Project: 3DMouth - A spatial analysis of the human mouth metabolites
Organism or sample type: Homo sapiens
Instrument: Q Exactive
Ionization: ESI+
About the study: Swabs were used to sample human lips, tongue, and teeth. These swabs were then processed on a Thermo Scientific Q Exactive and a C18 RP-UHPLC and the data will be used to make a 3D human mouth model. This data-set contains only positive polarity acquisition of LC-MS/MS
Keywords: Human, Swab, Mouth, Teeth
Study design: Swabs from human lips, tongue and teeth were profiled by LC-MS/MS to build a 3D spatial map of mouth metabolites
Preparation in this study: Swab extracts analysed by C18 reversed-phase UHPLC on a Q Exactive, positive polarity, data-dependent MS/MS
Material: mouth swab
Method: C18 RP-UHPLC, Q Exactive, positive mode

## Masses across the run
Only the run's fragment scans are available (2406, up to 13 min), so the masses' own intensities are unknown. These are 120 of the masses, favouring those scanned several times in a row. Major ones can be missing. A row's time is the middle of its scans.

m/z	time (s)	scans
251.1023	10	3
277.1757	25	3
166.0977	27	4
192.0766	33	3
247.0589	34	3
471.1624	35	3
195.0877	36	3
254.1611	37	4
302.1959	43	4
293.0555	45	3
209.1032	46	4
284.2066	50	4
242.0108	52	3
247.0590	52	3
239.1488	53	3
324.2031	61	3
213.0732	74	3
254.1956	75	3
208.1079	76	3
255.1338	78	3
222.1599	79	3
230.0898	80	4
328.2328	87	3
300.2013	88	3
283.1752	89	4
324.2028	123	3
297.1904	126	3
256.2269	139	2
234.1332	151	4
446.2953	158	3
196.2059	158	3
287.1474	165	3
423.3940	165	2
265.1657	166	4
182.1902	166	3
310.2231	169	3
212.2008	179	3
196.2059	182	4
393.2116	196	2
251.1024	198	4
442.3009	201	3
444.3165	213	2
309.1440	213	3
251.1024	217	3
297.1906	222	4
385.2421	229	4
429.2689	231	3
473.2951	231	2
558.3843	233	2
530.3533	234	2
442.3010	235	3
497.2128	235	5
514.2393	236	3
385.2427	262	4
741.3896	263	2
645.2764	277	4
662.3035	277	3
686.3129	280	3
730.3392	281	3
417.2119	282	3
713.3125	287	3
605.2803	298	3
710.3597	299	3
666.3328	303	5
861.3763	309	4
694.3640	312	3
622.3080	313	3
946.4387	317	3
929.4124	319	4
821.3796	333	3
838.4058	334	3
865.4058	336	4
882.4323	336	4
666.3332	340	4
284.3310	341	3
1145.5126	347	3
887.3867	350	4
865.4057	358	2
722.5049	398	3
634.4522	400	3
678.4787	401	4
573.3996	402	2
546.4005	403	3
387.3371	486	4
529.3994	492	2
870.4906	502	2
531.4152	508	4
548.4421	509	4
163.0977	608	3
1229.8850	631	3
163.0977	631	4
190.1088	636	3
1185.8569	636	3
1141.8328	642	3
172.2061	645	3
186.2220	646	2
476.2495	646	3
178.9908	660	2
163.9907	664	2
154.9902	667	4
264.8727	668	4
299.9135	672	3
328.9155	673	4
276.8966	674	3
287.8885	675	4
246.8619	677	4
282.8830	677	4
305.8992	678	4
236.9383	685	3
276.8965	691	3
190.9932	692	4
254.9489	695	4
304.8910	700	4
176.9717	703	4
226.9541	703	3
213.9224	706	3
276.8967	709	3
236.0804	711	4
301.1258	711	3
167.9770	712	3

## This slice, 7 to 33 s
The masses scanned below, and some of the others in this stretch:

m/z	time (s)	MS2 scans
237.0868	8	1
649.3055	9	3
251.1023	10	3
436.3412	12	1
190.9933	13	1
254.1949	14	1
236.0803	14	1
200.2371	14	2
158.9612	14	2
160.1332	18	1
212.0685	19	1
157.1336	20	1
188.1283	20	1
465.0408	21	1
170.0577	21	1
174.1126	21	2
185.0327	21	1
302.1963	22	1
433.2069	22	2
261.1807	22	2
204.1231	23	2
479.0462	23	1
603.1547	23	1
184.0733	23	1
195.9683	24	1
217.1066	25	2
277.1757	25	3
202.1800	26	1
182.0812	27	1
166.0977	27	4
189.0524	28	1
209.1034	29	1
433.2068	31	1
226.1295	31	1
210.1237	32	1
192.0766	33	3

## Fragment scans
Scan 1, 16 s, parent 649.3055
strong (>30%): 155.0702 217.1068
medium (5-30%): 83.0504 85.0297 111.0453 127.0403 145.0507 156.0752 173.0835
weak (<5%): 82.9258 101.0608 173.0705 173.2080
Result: Best ion formula, uncertain: C30H49O15+. Estimated probability 0.55.
Annotated peaks:
  145.0507 C6H9O4+
  127.0403 C6H7O3+
  111.0453 C6H7O2+
  101.0608 C5H9O2+
  85.0297 C4H5O2+
  83.0504 C5H7O+

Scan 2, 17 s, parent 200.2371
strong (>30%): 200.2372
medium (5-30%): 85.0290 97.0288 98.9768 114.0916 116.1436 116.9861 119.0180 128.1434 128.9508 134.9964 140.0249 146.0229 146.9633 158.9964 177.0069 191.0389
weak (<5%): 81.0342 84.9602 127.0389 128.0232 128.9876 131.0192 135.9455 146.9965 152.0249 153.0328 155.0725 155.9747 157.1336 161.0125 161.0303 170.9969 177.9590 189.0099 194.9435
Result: Best ion formula, uncertain: C13H30N+.

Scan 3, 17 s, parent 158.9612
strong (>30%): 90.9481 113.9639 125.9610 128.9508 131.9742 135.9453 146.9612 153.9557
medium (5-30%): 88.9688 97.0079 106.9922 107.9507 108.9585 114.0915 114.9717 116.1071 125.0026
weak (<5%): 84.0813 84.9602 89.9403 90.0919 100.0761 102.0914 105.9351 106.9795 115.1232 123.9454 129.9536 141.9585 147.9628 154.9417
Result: Likely inorganic or metal-containing ion. Estimated probability 0.80.

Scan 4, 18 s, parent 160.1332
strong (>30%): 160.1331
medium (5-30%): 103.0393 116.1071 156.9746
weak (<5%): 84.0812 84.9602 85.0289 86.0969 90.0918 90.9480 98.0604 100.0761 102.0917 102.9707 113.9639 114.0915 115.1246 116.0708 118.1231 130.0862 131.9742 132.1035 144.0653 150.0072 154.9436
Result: Ion formula C8H18NO2+; adduct and structure open. Estimated probability 0.99.
Annotated peaks:
  160.1331 precursor
  132.1035 C6H14NO2+ (loss of C2H4)
  130.0862 C6H12NO2+ (loss of C2H6)
  118.1231 C6H16NO+ (loss of C2H2O)
  116.1071 C6H14NO+ (loss of C2H4O)
  116.0708 C5H10NO2+ (loss of C3H8)
  114.0915 C6H12NO+ (loss of C2H6O)
  102.0917 C5H12NO+ (loss of C3H6O)
  100.0761 C5H10NO+ (loss of C3H8O)
  98.0604 C5H8NO+
  90.0918 C4H12NO+ (loss of C4H6O)
  86.0969 C5H12N+ (loss of C3H6O2)
  85.0289 C4H5O2+
  84.0812 C5H10N+ (loss of C3H8O2)

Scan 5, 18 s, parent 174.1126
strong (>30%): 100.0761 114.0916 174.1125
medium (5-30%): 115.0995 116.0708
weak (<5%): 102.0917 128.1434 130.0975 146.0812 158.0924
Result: Ion C8H16NO3+, likely [M+H]+ of C8H15NO3; structure open. Estimated probability 0.73.
Annotated peaks:
  174.1125 precursor
  146.0812 C6H12NO3+ (loss of C2H4)
  116.0708 C5H10NO2+ (loss of C3H6O)
  114.0916 C6H12NO+ (loss of C2H4O2)
  102.0917 C5H12NO+ (loss of C3H4O2)
  100.0761 C5H10NO+ (loss of C3H6O2)
Structure candidates for C8H15NO3 [M+H]+, most likely first:
  CC(=O)CC(C)NC(C)C(=O)O: 0.13
  other: 0.87

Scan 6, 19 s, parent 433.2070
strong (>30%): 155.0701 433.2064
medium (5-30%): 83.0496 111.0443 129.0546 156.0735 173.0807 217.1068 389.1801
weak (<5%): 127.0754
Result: [M+H]+ of C20H32O10; best candidate, uncertain: 1,4,7,14,17,20-hexaoxacyclohexacosane-8,13,21,26-tetrone, O=C1CCCCC(=O)OCCOCCOC(=O)CCCCC(=O)OCCOCCO1. Estimated probability 0.67. Class: Carboxylic acids and derivatives.
Annotated peaks:
  433.2064 precursor
  389.1801 C18H29O9+ (loss of C2H4O)
  129.0546 C6H9O3+
  127.0754 C7H11O2+
  111.0443 C6H7O2+
  83.0496 C5H7O+
Structure candidates for C20H32O10 [M+H]+, most likely first:
  1,4,7,14,17,20-hexaoxacyclohexacosane-8,13,21,26-tetrone, O=C1CCCCC(=O)OCCOCCOC(=O)CCCCC(=O)OCCOCCO1: 0.67
  other: 0.33

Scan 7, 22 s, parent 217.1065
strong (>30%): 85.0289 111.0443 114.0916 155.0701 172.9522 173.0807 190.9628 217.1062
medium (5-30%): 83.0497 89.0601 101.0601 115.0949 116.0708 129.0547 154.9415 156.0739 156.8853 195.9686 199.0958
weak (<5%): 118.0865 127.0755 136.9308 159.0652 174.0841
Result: [M+Na]+ of C9H14N4O; best candidate, uncertain: Azimexon, CC(C)(N1CC1C#N)N1CC1C(N)=O. A better scan would help confirm this. Estimated probability 0.57.
Annotated peaks:
  199.0958 C9H12N4Na+ (loss of H2O)
  114.0916 C6H12NO+
  83.0497 C5H7O+
Structure candidates for C9H14N4O [M+Na]+, most likely first:
  Azimexon, CC(C)(N1CC1C#N)N1CC1C(N)=O: 0.57
  other: 0.43

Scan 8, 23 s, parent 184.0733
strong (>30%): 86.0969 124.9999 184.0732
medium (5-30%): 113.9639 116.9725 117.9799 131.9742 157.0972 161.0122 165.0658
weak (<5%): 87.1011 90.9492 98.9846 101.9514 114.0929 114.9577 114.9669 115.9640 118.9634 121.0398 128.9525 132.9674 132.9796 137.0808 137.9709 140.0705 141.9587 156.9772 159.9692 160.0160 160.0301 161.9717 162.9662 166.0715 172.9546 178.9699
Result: Ion formula C5H15NO4P+; adduct and structure open. Estimated probability 0.99. Class: Organic phosphoric acids and derivatives.
Annotated peaks:
  184.0732 precursor
  124.9999 C2H6O4P+ (loss of C3H9N)
  98.9846 H4O4P+ (loss of C5H11N)
  86.0969 C5H12N+ (loss of H3PO4)

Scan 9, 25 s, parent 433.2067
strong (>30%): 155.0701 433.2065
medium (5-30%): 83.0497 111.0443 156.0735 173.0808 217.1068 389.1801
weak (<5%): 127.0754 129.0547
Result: [M+H]+ of C20H32O10; best candidate, uncertain: 1,4,7,14,17,20-hexaoxacyclohexacosane-8,13,21,26-tetrone, O=C1CCCCC(=O)OCCOCCOC(=O)CCCCC(=O)OCCOCCO1. Estimated probability 0.67.
Annotated peaks:
  433.2065 precursor
  389.1801 C18H29O9+ (loss of C2H4O)
  129.0547 C6H9O3+
  127.0754 C7H11O2+
  111.0443 C6H7O2+
  83.0497 C5H7O+
Structure candidates for C20H32O10 [M+H]+, most likely first:
  1,4,7,14,17,20-hexaoxacyclohexacosane-8,13,21,26-tetrone, O=C1CCCCC(=O)OCCOCCOC(=O)CCCCC(=O)OCCOCCO1: 0.67
  other: 0.33

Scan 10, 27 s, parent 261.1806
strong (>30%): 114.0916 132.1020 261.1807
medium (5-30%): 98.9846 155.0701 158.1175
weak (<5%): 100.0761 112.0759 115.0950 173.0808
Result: Best ion formula, uncertain: C12H25N2O4+. Estimated probability 0.85.
Annotated peaks:
  261.1807 precursor
  158.1175 C8H16NO2+
  132.1020 C6H14NO2+
  114.0916 C6H12NO+

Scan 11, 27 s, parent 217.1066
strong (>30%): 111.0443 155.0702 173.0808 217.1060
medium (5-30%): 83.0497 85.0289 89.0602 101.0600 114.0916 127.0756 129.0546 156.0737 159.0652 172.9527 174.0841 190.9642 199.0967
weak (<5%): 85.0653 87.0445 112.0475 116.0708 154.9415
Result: Best ion formula, uncertain: C10H17O5+. May be an in-source fragment. Estimated probability 0.89.
Annotated peaks:
  199.0967 C10H15O4+ (loss of H2O)
  159.0652 C7H11O4+ (loss of C3H6O)
  129.0546 C6H9O3+ (loss of C4H8O2)
  127.0756 C7H11O2+ (loss of C3H6O3)
  111.0443 C6H7O2+
  101.0600 C5H9O2+
  89.0602 C4H9O2+
  87.0445 C4H7O2+
  85.0653 C5H9O+
  85.0289 C4H5O2+
  83.0497 C5H7O+

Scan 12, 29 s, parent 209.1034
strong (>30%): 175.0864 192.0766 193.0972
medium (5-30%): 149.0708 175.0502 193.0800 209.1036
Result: Ion C9H13N4O2+, likely [M+H]+ of C9H12N4O2; structure open. Estimated probability 0.72.
Annotated peaks:
  209.1036 precursor
  192.0766 C9H10N3O2+ (loss of NH3)
  149.0708 C8H9N2O+ (loss of CH4N2O)
Structure candidates for C9H12N4O2 [M+H]+, most likely first:
  [3-(carbamoylamino)-4-methylphenyl]urea, Cc1ccc(NC(N)=O)cc1NC(N)=O: 0.41
  [3-(carbamoylamino)-2-methylphenyl]urea, Cc1c(NC(N)=O)cccc1NC(N)=O: 0.03
  other: 0.56

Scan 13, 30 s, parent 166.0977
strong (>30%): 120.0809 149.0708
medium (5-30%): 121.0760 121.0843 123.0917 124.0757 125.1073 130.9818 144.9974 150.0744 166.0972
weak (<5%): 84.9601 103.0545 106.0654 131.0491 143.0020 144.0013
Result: Ion C8H12N3O+, likely [M+H]+ of C8H11N3O; structure open.

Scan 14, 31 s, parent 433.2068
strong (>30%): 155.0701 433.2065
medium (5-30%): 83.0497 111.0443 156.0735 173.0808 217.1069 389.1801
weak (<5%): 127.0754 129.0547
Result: [M+H]+ of C20H32O10; best candidate, uncertain: 1,4,7,14,17,20-hexaoxacyclohexacosane-8,13,21,26-tetrone, O=C1CCCCC(=O)OCCOCCOC(=O)CCCCC(=O)OCCOCCO1. Estimated probability 0.67. Class: Carboxylic acids and derivatives.
Annotated peaks:
  433.2065 precursor
  389.1801 C18H29O9+ (loss of C2H4O)
  129.0547 C6H9O3+
  127.0754 C7H11O2+
  111.0443 C6H7O2+
  83.0497 C5H7O+
Structure candidates for C20H32O10 [M+H]+, most likely first:
  1,4,7,14,17,20-hexaoxacyclohexacosane-8,13,21,26-tetrone, O=C1CCCCC(=O)OCCOCCOC(=O)CCCCC(=O)OCCOCCO1: 0.67
  other: 0.33

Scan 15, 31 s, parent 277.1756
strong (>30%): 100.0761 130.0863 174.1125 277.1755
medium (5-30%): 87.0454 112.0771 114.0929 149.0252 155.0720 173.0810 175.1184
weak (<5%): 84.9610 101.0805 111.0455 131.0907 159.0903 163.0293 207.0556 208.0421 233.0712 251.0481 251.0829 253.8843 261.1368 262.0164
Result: Ion C12H25N2O5+, likely [M+H]+ of C12H24N2O5; structure open. Estimated probability 0.83. Class: Oxazinanes. A better scan would help confirm this.
Annotated peaks:
  277.1755 precursor
  174.1125 C8H16NO3+
  149.0252 C8H5O3+
  130.0863 C6H12NO2+
  114.0929 C6H12NO+
  112.0771 C6H10NO+
  111.0455 C6H7O2+
  100.0761 C5H10NO+
  87.0454 C4H7O2+
Structure candidates for C12H24N2O5 [M+H]+, most likely first:
  [O-][N+]1(CCOCC[N+]2([O-])CCOCC2)CCOCC1 (in silico): 0.12
  4-[2-(2-morpholin-4-yloxyethoxy)ethoxy]morpholine, C(CON1CCOCC1)OCCON1CCOCC1: 0.03
  other: 0.85

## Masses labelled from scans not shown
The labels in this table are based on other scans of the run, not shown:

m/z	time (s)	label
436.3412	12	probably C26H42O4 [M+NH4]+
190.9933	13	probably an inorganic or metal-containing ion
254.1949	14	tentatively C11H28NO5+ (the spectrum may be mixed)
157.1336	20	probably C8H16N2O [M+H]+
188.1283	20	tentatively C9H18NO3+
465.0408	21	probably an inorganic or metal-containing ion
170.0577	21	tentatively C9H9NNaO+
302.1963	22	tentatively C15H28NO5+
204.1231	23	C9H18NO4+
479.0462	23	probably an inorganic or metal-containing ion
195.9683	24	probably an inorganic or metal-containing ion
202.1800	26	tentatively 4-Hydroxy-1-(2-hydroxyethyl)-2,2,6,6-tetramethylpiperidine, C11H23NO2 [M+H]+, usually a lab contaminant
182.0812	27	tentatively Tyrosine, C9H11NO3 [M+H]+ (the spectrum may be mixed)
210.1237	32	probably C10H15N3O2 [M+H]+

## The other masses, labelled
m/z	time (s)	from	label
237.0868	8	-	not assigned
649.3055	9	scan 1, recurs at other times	tentatively C30H49O15+ (perhaps background, or a peak's tail)
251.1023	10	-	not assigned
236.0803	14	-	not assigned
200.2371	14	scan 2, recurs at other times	tentatively C13H30N+ (perhaps background, or a peak's tail)
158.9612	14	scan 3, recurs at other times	probably an inorganic or metal-containing ion (perhaps background, or a peak's tail)
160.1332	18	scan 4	C8H18NO2+
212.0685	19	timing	probably [M+K]+ of the molecule that gives 174.1126 (C8H15NO3)
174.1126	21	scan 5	probably C8H15NO3 [M+H]+
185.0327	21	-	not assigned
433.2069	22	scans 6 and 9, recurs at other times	tentatively 1,4,7,14,17,20-hexaoxacyclohexacosane-8,13,21,26-tetrone, C20H32O10 [M+H]+, usually a lab contaminant (perhaps background, or a peak's tail)
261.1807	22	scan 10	tentatively C12H25N2O4+
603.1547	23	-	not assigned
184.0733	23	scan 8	C5H15NO4P+
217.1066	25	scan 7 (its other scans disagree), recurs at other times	tentatively Azimexon, C9H14N4O [M+Na]+ (perhaps background, or a peak's tail)
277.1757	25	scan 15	probably C12H24N2O5 [M+H]+
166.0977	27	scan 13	probably C8H11N3O [M+H]+
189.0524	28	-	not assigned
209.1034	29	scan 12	probably C9H12N4O2 [M+H]+
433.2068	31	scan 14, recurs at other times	tentatively 1,4,7,14,17,20-hexaoxacyclohexacosane-8,13,21,26-tetrone, C20H32O10 [M+H]+, usually a lab contaminant (perhaps background, or a peak's tail)
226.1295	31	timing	probably [M+NH4]+ of the molecule that gives 209.1034 (C9H12N4O2)
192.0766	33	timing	probably [M+H-NH3]+ of the molecule that gives 209.1034 (C9H12N4O2)

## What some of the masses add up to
- At 21 s, 2 masses probably come from one molecule, C8H15NO3: 174.1126 [M+H]+ and 212.0685 [M+K]+.
- At 29 s, 3 masses probably come from one molecule, C9H12N4O2: 209.1034 [M+H]+, 226.1295 [M+NH4]+ and 192.0766 [M+H-NH3]+.